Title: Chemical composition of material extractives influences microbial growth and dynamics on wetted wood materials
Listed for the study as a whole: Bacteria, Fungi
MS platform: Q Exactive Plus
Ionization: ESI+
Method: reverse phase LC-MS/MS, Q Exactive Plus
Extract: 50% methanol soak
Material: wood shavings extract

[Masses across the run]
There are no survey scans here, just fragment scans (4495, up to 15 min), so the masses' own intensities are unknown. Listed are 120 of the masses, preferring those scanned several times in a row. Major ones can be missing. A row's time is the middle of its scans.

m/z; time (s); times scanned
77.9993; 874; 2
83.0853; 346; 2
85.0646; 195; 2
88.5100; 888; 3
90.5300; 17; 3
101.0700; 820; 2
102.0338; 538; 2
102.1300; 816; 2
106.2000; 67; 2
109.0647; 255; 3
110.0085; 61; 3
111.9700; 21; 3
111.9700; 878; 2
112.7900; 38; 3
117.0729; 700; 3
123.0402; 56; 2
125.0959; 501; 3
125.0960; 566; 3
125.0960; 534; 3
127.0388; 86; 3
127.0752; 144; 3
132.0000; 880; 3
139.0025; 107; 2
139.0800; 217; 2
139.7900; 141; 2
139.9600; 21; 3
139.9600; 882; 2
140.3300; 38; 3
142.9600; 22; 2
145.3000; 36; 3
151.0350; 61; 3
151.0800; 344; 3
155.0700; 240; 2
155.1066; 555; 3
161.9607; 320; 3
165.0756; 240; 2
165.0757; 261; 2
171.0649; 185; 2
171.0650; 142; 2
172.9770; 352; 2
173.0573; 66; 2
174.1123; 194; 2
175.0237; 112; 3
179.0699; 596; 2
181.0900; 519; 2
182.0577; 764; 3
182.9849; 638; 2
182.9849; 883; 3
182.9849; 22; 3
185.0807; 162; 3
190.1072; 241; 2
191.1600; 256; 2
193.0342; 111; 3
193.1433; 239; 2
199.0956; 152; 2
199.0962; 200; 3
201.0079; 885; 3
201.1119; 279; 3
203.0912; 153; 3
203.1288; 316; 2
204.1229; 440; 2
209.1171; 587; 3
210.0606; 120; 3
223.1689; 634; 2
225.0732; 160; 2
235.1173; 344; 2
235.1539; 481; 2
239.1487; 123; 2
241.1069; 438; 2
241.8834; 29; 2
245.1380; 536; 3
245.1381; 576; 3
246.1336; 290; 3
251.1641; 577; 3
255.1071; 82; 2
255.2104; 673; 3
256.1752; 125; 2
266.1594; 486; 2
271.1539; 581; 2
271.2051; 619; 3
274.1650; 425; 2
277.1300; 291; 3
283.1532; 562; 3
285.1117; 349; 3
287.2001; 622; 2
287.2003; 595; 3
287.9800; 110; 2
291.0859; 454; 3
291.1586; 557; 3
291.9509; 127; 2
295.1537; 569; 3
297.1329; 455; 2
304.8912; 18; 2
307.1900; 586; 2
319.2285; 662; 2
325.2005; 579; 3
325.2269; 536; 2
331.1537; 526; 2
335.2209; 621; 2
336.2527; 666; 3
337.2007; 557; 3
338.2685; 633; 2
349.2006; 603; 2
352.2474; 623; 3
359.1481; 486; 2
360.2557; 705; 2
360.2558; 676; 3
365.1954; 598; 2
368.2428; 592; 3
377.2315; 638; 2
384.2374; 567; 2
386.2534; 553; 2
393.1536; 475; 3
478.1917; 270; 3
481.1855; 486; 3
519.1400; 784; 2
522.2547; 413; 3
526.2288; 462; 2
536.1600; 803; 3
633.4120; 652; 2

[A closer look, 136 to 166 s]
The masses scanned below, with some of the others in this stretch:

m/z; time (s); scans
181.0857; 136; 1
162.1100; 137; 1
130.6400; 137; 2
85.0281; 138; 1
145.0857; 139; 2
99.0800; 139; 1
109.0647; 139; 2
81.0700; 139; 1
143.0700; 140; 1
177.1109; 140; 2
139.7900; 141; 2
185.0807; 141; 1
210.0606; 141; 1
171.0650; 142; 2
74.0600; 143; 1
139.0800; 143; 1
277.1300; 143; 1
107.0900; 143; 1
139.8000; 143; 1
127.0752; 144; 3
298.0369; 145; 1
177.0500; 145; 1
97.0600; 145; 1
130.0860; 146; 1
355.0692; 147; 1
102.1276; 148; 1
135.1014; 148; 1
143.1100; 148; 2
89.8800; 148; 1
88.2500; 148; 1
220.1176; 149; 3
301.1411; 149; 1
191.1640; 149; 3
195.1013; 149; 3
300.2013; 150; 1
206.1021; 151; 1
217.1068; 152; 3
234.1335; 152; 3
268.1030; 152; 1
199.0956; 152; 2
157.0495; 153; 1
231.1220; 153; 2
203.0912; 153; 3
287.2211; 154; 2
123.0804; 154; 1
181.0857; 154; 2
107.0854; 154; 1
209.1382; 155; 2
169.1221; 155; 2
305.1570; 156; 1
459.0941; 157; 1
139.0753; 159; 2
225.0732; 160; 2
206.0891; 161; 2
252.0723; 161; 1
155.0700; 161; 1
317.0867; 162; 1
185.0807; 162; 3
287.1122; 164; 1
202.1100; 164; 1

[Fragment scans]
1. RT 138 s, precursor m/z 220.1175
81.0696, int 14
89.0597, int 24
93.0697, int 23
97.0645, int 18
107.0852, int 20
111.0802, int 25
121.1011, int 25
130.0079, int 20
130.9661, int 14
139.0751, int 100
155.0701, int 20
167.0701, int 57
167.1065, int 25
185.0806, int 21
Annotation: C9H18NO5+; most likely C9H14O5 as [M+NH4]+. No structure assigned.
Assigned peaks: 81.0696 = C6H9+ | 89.0597 = C4H9O2+ | 93.0697 = C7H9+ | 97.0645 = C6H9O+ | 107.0852 = C8H11+ | 111.0802 = C7H11O+ | 139.0751 = C8H11O2+ | 155.0701 = C8H11O3+ | 167.0701 = C9H11O3+ | 185.0806 = C9H13O4+

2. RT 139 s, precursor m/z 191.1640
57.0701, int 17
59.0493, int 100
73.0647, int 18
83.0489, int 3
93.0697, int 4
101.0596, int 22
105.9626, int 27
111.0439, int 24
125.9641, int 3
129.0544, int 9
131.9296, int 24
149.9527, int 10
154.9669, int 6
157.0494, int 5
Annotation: C10H23O3+; most likely C10H22O3 as [M+H]+. No structure assigned. Likely class: Organooxygen compounds.
Structure candidates for C10H22O3 [M+H]+, most likely first: 0.18 1-(1-butoxypropan-2-yloxy)propan-2-ol, CCCCOCC(C)OCC(C)O | 0.05 2-(2-butoxypropoxy)propan-1-ol, CCCCOC(C)COC(C)CO | 0.77 not listed
Assigned peaks: 57.0701 = C4H9+ | 59.0493 = C3H7O+ | 73.0647 = C4H9O+ | 101.0596 = C5H9O2+

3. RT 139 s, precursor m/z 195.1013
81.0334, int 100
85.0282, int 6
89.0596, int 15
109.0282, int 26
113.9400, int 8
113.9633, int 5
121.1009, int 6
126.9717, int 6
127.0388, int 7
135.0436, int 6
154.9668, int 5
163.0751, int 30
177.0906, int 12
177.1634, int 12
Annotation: C11H15O3+; most likely C11H14O3 as [M+H]+. No structure assigned.
Assigned peaks: 81.0334 = C5H5O+ | 85.0282 = C4H5O2+ | 109.0282 = C6H5O2+ | 121.1009 = C9H13+ | 127.0388 = C6H7O3+ | 135.0436 = C8H7O2+ | 163.0751 = C10H11O2+ | 177.0906 = C11H13O2+

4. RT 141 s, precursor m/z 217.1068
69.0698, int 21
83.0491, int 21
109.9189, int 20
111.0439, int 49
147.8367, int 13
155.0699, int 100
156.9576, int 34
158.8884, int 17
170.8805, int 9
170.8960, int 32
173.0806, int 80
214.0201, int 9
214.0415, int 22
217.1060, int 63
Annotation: [M+H]+ of C10H16O5; best candidate, uncertain: Lactone G (AA-DEG), O=C1CCCCC(=O)OCCOCCO1.
Structure candidates, most likely first: 0.62 Lactone G (AA-DEG), O=C1CCCCC(=O)OCCOCCO1 as [M+H]+ | 0.07 bis(2-hydroxyethyl) hexanedioate, O=C(CCCCC(=O)OCCO)OCCO as [M+H-H2O]+ | 0.06 6-[2-(2-hydroxyethoxy)ethoxy]-6-oxohexanoic acid, O=C(O)CCCCC(=O)OCCOCCO as [M+H-H2O]+ | 0.25 not listed
Assigned peaks: 69.0698 = C5H9+ | 83.0491 = C5H7O+ | 111.0439 = C6H7O2+ | 155.0699 = C8H11O3+ | 173.0806 = C8H13O4+ | 217.1060 = precursor

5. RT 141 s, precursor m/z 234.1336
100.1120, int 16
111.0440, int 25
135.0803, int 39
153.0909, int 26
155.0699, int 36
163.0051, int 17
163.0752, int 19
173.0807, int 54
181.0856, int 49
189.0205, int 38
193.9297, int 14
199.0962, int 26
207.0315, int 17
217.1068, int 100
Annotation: C10H20NO5+; most likely C10H16O5 as [M+NH4]+. No structure assigned.
Assigned peaks: 111.0440 = C6H7O2+ | 135.0803 = C9H11O+ | 153.0909 = C9H13O2+ | 155.0699 = C8H11O3+ | 163.0752 = C10H11O2+ | 173.0807 = C8H13O4+ | 181.0856 = C10H13O3+ | 199.0962 = C10H15O4+ | 217.1068 = C10H17O5+

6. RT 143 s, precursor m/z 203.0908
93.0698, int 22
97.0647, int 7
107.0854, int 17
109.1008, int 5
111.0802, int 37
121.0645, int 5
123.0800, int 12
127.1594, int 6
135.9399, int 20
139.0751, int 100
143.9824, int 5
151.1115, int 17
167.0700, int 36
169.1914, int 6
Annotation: C9H15O5+; most likely C9H14O5 as [M+H]+. No structure assigned.
Assigned peaks: 93.0698 = C7H9+ | 97.0647 = C6H9O+ | 107.0854 = C8H11+ | 111.0802 = C7H11O+ | 121.0645 = C8H9O+ | 123.0800 = C8H11O+ | 139.0751 = C8H11O2+ | 167.0700 = C9H11O3+

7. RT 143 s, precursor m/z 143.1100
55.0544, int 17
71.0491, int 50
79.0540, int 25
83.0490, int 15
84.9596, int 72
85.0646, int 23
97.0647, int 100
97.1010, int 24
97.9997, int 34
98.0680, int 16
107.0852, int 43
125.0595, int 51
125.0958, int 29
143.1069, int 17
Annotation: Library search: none. No formula scored well.

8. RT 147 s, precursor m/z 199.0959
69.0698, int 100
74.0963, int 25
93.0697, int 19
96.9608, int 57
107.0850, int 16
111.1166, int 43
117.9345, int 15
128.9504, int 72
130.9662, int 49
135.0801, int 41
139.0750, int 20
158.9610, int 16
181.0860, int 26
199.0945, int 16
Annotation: The ion is C10H15O4+.
Assigned peaks: 69.0698 = C5H9+ | 93.0697 = C7H9+ | 107.0850 = C8H11+ | 111.1166 = C8H15+ | 135.0801 = C9H11O+ | 139.0750 = C8H11O2+ | 181.0860 = C10H13O3+ | 199.0945 = precursor

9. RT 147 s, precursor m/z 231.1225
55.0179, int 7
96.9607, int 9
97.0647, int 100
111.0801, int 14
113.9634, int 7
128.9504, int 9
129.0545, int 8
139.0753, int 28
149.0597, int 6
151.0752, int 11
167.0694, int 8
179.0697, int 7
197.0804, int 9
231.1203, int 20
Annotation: Tentative composition C11H19O5+. The call may need more than this one scan.
Structure candidates for C11H18O5 [M+H]+, most likely first: 0.13 dimethyl 4-oxononanedioate, COC(=O)CCCCC(=O)CCC(=O)OC | 0.87 not listed
Assigned peaks: 55.0179 = C3H3O+ | 97.0647 = C6H9O+ | 111.0801 = C7H11O+ | 129.0545 = C6H9O3+ | 139.0753 = C8H11O2+ | 149.0597 = C9H9O2+ | 151.0752 = C9H11O2+ | 167.0694 = C9H11O3+ | 179.0697 = C10H11O3+ | 197.0804 = C10H13O4+ | 231.1203 = precursor

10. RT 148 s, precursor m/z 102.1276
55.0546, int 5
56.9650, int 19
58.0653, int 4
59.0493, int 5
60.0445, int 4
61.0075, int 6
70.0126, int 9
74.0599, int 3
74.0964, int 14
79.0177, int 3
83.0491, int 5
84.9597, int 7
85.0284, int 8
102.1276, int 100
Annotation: The ion is C6H16N+.

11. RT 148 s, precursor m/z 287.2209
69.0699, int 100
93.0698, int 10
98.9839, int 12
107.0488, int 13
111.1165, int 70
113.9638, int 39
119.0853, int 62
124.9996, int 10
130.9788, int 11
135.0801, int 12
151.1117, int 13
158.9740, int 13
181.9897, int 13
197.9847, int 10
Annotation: Likely 2,2,4-Trimethyl-1,3-pentadienol diisobutyrate, CC(C)C(=O)OCC(C)(C)C(OC(=O)C(C)C)C(C)C (C16H30O4, [M+H]+).
Structure candidates for C16H30O4 [M+H]+, most likely first: 0.77 2,2,4-Trimethyl-1,3-pentadienol diisobutyrate, CC(C)C(=O)OCC(C)(C)C(OC(=O)C(C)C)C(C)C | 0.23 not listed
Assigned peaks: 69.0699 = C5H9+ | 93.0698 = C7H9+ | 107.0488 = C7H7O+ | 111.1165 = C8H15+ | 119.0853 = C9H11+ | 135.0801 = C9H11O+ | 151.1117 = C10H15O+

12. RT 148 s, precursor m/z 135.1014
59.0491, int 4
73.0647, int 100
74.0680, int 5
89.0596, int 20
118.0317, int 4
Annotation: The ion is C6H15O3+. Likely class: Organooxygen compounds.
Assigned peaks: 73.0647 = C4H9O+ | 89.0596 = C4H9O2+

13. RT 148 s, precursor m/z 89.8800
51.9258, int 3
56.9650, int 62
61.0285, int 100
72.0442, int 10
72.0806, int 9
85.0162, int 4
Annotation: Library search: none. No formula scored well.

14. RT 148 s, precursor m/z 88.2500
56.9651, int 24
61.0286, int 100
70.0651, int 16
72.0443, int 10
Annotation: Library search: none. No formula scored well.

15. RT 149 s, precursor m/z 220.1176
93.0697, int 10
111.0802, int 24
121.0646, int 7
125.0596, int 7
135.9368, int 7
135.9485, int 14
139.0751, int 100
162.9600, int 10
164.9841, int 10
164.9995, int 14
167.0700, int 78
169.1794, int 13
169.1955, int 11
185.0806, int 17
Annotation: C9H18NO5+; most likely C9H14O5 as [M+NH4]+. No structure assigned.
Structure candidates for C9H14O5 [M+NH4]+, most likely first: 0.06 5-oxononanedioic acid, O=C(O)CCCC(=O)CCCC(=O)O | 0.05 4-oxononanedioic acid, O=C(O)CCCCC(=O)CCC(=O)O | 0.89 not listed
Assigned peaks: 93.0697 = C7H9+ | 111.0802 = C7H11O+ | 121.0646 = C8H9O+ | 125.0596 = C7H9O2+ | 139.0751 = C8H11O2+ | 167.0700 = C9H11O3+ | 185.0806 = C9H13O4+

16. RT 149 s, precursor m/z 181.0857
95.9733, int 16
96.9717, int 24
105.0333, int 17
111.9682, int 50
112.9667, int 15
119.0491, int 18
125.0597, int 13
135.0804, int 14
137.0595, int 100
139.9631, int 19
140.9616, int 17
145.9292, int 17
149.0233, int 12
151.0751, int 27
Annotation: The ion is C10H13O3+.
Structure candidates for C10H12O3 [M+H]+, most likely first: 0.11 Coniferyl alcohol, COc1cc(C=CCO)ccc1O | 0.89 not listed
Assigned peaks: 105.0333 = C7H5O+ | 119.0491 = C8H7O+ | 125.0597 = C7H9O2+ | 135.0804 = C9H11O+ | 137.0595 = C8H9O2+ | 151.0751 = C9H11O2+

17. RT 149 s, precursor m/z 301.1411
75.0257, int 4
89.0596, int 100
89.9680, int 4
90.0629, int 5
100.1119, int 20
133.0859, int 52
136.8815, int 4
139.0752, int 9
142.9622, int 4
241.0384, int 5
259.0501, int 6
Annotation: C16H22NaO4+; most likely C16H22O4 as [M+Na]+. No structure assigned. This ion alone may not settle the call.
Assigned peaks: 139.0752 = C8H11O2+

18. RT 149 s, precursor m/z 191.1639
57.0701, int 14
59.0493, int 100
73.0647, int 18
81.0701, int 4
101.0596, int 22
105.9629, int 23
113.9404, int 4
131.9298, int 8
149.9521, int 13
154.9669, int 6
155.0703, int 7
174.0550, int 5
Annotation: C10H23O3+; most likely C10H22O3 as [M+H]+. No structure assigned. Likely class: Organooxygen compounds.
Structure candidates for C10H22O3 [M+H]+, most likely first: 0.18 1-(1-butoxypropan-2-yloxy)propan-2-ol, CCCCOCC(C)OCC(C)O | 0.05 2-(2-butoxypropoxy)propan-1-ol, CCCCOC(C)COC(C)CO | 0.77 not listed
Assigned peaks: 57.0701 = C4H9+ | 59.0493 = C3H7O+ | 73.0647 = C4H9O+ | 101.0596 = C5H9O2+

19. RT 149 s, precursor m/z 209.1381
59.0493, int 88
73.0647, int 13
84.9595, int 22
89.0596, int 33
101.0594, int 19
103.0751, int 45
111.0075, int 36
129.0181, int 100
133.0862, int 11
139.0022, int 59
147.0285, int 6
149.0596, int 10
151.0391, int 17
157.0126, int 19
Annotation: C9H21O5+; most likely C9H20O5 as [M+H]+. No structure assigned.

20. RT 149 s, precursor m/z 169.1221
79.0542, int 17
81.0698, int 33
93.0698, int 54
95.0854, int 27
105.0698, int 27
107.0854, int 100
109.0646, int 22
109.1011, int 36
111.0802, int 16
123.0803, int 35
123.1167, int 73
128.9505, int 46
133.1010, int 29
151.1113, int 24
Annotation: C10H17O2+; most likely C10H16O2 as [M+H]+. No structure assigned.
Assigned peaks: 79.0542 = C6H7+ | 81.0698 = C6H9+ | 93.0698 = C7H9+ | 95.0854 = C7H11+ | 105.0698 = C8H9+ | 107.0854 = C8H11+ | 109.0646 = C7H9O+ | 109.1011 = C8H13+ | 111.0802 = C7H11O+ | 123.0803 = C8H11O+ | 123.1167 = C9H15+ | 133.1010 = C10H13+ | 151.1113 = C10H15O+

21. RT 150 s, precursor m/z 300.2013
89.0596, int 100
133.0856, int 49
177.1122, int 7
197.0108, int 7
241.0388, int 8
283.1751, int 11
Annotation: Best structure, with high confidence: Hexaethylene glycol, OCCOCCOCCOCCOCCOCCO (C12H26O7, [M+NH4]+). Likely class: Organooxygen compounds.
Structure candidates for C12H26O7 [M+NH4]+, most likely first: 0.92 Hexaethylene glycol, OCCOCCOCCOCCOCCOCCO | 0.08 not listed
Assigned peaks: 89.0596 = C4H9O2+ from *CCOCCO | 133.0856 = C6H13O3+ from *CCOCCOCCO | 283.1751 = C12H27O7+

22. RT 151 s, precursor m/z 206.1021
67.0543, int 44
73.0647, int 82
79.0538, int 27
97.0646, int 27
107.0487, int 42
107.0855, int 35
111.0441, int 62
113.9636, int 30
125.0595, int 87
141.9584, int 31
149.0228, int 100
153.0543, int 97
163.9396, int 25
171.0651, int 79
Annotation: Tentative composition C8H16NO5+.
Assigned peaks: 67.0543 = C5H7+ | 73.0647 = C4H9O+ | 79.0538 = C6H7+ | 97.0646 = C6H9O+ | 107.0487 = C7H7O+ | 111.0441 = C6H7O2+ | 125.0595 = C7H9O2+ | 153.0543 = C8H9O3+ | 171.0651 = C8H11O4+

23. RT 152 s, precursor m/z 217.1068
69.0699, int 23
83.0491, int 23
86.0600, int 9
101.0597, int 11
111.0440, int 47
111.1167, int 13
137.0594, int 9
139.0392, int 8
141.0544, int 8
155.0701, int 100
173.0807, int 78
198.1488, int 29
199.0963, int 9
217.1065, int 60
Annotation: The ion is C10H17O5+.
Assigned peaks: 69.0699 = C5H9+ | 83.0491 = C5H7O+ | 101.0597 = C5H9O2+ | 111.0440 = C6H7O2+ | 111.1167 = C8H15+ | 137.0594 = C8H9O2+ | 139.0392 = C7H7O3+ | 141.0544 = C7H9O3+ | 155.0701 = C8H11O3+ | 173.0807 = C8H13O4+ | 199.0963 = C10H15O4+ | 217.1065 = precursor

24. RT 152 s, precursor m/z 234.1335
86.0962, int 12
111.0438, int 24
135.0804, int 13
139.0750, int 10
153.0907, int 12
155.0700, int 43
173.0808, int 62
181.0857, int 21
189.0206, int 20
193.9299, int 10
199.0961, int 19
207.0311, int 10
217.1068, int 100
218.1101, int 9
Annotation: The ion is C10H20NO5+. Likely class: Carboxylic acids and derivatives.
Assigned peaks: 111.0438 = C6H7O2+ | 135.0804 = C9H11O+ | 139.0750 = C8H11O2+ | 153.0907 = C9H13O2+ | 155.0700 = C8H11O3+ | 173.0808 = C8H13O4+ | 181.0857 = C10H13O3+ | 199.0961 = C10H15O4+ | 217.1068 = C10H17O5+

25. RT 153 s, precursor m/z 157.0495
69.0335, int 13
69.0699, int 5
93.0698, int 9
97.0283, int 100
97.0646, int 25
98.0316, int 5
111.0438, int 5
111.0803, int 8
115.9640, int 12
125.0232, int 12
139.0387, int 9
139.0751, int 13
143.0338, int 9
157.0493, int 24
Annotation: The ion is C7H9O4+. Possibly formed in the source.
Assigned peaks: 69.0335 = C4H5O+ | 69.0699 = C5H9+ | 97.0283 = C5H5O2+ | 111.0438 = C6H7O2+ | 125.0232 = C6H5O3+ | 139.0387 = C7H7O3+ | 143.0338 = C6H7O4+ | 157.0493 = precursor

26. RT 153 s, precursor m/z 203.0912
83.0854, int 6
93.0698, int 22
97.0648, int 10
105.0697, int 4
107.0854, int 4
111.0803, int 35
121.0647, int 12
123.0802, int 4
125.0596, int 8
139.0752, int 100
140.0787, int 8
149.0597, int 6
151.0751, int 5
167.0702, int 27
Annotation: The ion is C9H15O5+.
Assigned peaks: 83.0854 = C6H11+ | 93.0698 = C7H9+ | 97.0648 = C6H9O+ | 105.0697 = C8H9+ | 111.0803 = C7H11O+ | 121.0647 = C8H9O+ | 123.0802 = C8H11O+ | 125.0596 = C7H9O2+ | 139.0752 = C8H11O2+ | 149.0597 = C9H9O2+ | 167.0702 = C9H11O3+

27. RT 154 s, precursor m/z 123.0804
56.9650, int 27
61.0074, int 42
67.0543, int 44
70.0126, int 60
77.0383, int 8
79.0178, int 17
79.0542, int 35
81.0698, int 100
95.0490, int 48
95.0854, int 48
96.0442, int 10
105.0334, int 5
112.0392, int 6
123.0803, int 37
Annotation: C8H11O+; most likely C8H10O as [M+H]+. No structure assigned.
Structure candidates for C8H10O [M+H]+, most likely first: 0.09 1-Phenylethanol, CC(O)c1ccccc1 | 0.05 2-Methylbenzyl alcohol, Cc1ccccc1CO | 0.04 3-methylbenzyl alcohol, Cc1cccc(CO)c1 | 0.82 not listed
Assigned peaks: 67.0543 = C5H7+ | 77.0383 = C6H5+ | 79.0178 = C5H3O+ | 79.0542 = C6H7+ | 81.0698 = C6H9+ | 95.0490 = C6H7O+ | 95.0854 = C7H11+ | 123.0803 = precursor

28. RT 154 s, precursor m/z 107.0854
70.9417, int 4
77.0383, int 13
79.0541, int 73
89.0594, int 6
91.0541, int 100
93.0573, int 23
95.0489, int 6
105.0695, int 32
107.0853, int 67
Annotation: The ion is C8H11+.
Structure candidates for C8H12O [M+H-H2O]+, most likely first: 0.07 2,5-dimethylcyclohexa-2,4-dien-1-ol, CC1=CC=C(C)C(O)C1 | 0.06 1,5-dimethylcyclohexa-2,4-dien-1-ol, CC1=CC=CC(C)(O)C1 | 0.05 1,4-dimethylcyclohexa-2,4-dien-1-ol, CC1=CCC(C)(O)C=C1 | 0.82 not listed
Assigned peaks: 77.0383 = C6H5+ | 79.0541 = C6H7+ | 91.0541 = C7H7+ | 107.0853 = precursor

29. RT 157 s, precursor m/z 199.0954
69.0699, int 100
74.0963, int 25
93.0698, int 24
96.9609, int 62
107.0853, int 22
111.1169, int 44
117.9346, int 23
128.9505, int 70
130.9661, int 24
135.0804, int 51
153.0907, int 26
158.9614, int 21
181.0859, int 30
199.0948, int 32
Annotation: The ion is C10H15O4+.
Assigned peaks: 69.0699 = C5H9+ | 93.0698 = C7H9+ | 107.0853 = C8H11+ | 111.1169 = C8H15+ | 135.0804 = C9H11O+ | 153.0907 = C9H13O2+ | 181.0859 = C10H13O3+ | 199.0948 = precursor

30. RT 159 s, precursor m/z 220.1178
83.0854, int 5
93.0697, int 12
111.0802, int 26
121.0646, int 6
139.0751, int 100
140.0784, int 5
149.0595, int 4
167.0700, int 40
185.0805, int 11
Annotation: C9H18NO5+; most likely C9H14O5 as [M+NH4]+. No structure assigned.
Structure candidates for C9H14O5 [M+NH4]+, most likely first: 0.05 4-oxononanedioic acid, O=C(O)CCCCC(=O)CCC(=O)O | 0.05 5-oxononanedioic acid, O=C(O)CCCC(=O)CCCC(=O)O | 0.90 not listed
Assigned peaks: 83.0854 = C6H11+ | 93.0697 = C7H9+ | 111.0802 = C7H11O+ | 121.0646 = C8H9O+ | 139.0751 = C8H11O2+ | 149.0595 = C9H9O2+ | 167.0700 = C9H11O3+ | 185.0805 = C9H13O4+

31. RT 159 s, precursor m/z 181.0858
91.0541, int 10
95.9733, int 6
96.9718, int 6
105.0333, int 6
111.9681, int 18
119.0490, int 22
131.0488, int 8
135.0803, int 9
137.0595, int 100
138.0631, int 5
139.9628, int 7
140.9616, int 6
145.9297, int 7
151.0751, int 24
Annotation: The ion is C10H13O3+.
Structure candidates for C10H12O3 [M+H]+, most likely first: 0.12 Coniferyl alcohol, COc1cc(C=CCO)ccc1O | 0.88 not listed
Assigned peaks: 91.0541 = C7H7+ | 105.0333 = C7H5O+ | 119.0490 = C8H7O+ | 131.0488 = C9H7O+ | 135.0803 = C9H11O+ | 137.0595 = C8H9O2+ | 151.0751 = C9H11O2+

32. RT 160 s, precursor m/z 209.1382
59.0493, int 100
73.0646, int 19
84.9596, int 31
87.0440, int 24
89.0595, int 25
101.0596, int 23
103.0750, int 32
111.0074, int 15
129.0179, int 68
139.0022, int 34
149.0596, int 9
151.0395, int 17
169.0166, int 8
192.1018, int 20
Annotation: C9H21O5+; most likely C9H20O5 as [M+H]+. No structure assigned.
Structure candidates for C9H20O5 [M+H]+, most likely first: 0.30 COCCOCCOCCOCCO | 0.70 not listed
Assigned peaks: 59.0493 = C3H7O+ | 73.0646 = C4H9O+ | 87.0440 = C4H7O2+ | 89.0595 = C4H9O2+ | 101.0596 = C5H9O2+ | 103.0750 = C5H11O2+

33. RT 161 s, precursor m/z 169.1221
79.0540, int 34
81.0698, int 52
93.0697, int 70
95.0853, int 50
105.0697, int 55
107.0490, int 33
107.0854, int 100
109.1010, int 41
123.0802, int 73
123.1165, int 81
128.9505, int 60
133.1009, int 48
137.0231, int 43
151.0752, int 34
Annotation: C10H17O2+; most likely C10H16O2 as [M+H]+. No structure assigned.
Assigned peaks: 79.0540 = C6H7+ | 81.0698 = C6H9+ | 93.0697 = C7H9+ | 95.0853 = C7H11+ | 105.0697 = C8H9+ | 107.0490 = C7H7O+ | 107.0854 = C8H11+ | 109.1010 = C8H13+ | 123.0802 = C8H11O+ | 123.1165 = C9H15+ | 133.1009 = C10H13+

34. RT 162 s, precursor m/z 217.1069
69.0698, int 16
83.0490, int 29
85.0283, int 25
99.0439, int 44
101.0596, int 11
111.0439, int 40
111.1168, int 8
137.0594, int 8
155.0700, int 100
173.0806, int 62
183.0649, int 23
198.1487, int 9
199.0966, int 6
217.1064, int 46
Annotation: Tentative composition C10H17O5+.
Assigned peaks: 69.0698 = C5H9+ | 83.0490 = C5H7O+ | 85.0283 = C4H5O2+ | 99.0439 = C5H7O2+ | 101.0596 = C5H9O2+ | 111.0439 = C6H7O2+ | 111.1168 = C8H15+ | 137.0594 = C8H9O2+ | 155.0700 = C8H11O3+ | 173.0806 = C8H13O4+ | 183.0649 = C9H11O4+ | 199.0966 = C10H15O4+ | 217.1064 = precursor

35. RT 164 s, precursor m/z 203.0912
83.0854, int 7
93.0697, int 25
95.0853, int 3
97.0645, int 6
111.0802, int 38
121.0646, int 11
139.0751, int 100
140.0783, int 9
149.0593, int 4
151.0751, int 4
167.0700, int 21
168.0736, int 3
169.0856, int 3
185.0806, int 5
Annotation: Level 3: related to the [M+H]+ ion of Azelaic acid, O=C(O)CCCCCCCC(=O)O, with +O -H2 (+13.9793 Da). 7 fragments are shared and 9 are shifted. Formula C9H14O5, [M+H]+. The formula is firmer than the structure.
Assigned peaks: 83.0854 = C6H11+ | 93.0697 = C7H9+ | 97.0645 = C6H9O+ | 111.0802 = C7H11O+ | 121.0646 = C8H9O+ | 139.0751 = C8H11O2+ | 149.0593 = C9H9O2+ | 167.0700 = C9H11O3+ | 185.0806 = C9H13O4+

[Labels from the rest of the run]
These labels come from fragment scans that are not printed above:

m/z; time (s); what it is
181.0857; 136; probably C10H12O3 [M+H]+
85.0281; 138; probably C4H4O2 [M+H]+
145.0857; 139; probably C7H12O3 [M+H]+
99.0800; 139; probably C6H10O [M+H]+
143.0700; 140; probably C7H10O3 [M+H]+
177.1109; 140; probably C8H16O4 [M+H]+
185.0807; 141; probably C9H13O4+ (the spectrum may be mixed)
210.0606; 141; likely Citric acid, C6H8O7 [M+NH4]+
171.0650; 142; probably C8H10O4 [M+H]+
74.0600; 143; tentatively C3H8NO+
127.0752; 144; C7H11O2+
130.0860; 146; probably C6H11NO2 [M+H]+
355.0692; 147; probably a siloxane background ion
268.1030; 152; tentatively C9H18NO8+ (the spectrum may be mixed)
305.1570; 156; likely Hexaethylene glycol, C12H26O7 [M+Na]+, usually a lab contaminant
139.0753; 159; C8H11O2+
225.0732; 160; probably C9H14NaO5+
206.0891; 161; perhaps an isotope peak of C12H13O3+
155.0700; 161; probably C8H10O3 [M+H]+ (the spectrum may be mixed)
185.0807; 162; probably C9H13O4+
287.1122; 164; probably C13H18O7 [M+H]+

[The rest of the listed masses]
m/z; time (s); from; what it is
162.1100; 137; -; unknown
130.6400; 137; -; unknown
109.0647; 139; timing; probably [M+H-2H2O]+ of the molecule that gives 145.0857 (C7H12O3)
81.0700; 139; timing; probably [M+H-H2O]+ of the molecule that gives 99.0800 (C6H10O)
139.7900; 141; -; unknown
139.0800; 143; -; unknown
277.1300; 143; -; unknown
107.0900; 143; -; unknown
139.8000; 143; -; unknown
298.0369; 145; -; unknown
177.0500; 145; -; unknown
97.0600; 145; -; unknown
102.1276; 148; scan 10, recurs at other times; probably C6H16N+ (perhaps background, or a peak's tail)
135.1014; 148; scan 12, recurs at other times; C6H15O3+ (perhaps background, or a peak's tail)
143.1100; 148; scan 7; unknown
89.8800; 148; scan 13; unknown
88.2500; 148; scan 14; unknown
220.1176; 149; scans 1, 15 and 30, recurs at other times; probably C9H14O5 [M+NH4]+ (perhaps background, or a peak's tail)
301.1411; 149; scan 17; probably C16H22O4 [M+Na]+
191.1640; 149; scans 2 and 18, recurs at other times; probably C10H22O3 [M+H]+ (perhaps background, or a peak's tail)
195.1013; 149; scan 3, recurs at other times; probably C11H14O3 [M+H]+ (perhaps background, or a peak's tail)
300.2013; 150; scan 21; Hexaethylene glycol, C12H26O7 [M+NH4]+, usually a lab contaminant
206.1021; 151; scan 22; tentatively C8H16NO5+
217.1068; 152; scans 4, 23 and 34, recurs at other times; tentatively Lactone G (AA-DEG), C10H16O5 [M+H]+, usually a lab contaminant (perhaps background, or a peak's tail)
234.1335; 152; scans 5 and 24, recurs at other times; probably C10H16O5 [M+NH4]+ (perhaps background, or a peak's tail)
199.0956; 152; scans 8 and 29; C10H15O4+
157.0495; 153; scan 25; C7H9O4+
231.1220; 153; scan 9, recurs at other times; tentatively C11H19O5+ (perhaps background, or a peak's tail)
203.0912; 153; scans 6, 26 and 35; probably C9H14O5 [M+H]+
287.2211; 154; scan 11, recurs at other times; likely 2,2,4-Trimethyl-1,3-pentadienol diisobutyrate, C16H30O4 [M+H]+, usually a lab contaminant (perhaps background, or a peak's tail)
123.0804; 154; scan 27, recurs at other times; probably C8H10O [M+H]+ (perhaps background, or a peak's tail)
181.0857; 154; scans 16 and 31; C10H13O3+
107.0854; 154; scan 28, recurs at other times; C8H11+ (perhaps background, or a peak's tail)
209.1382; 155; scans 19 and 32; probably C9H20O5 [M+H]+
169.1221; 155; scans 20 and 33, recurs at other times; probably C10H16O2 [M+H]+ (perhaps background, or a peak's tail)
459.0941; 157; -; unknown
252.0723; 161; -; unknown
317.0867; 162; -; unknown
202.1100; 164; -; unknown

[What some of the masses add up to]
- At 139 s, 2 masses probably come from one molecule, C7H12O3: 145.0857 [M+H]+ and 109.0647 [M+H-2H2O]+.
- At 139 s, 2 masses probably come from one molecule, C6H10O: 99.0800 [M+H]+ and 81.0700 [M+H-H2O]+.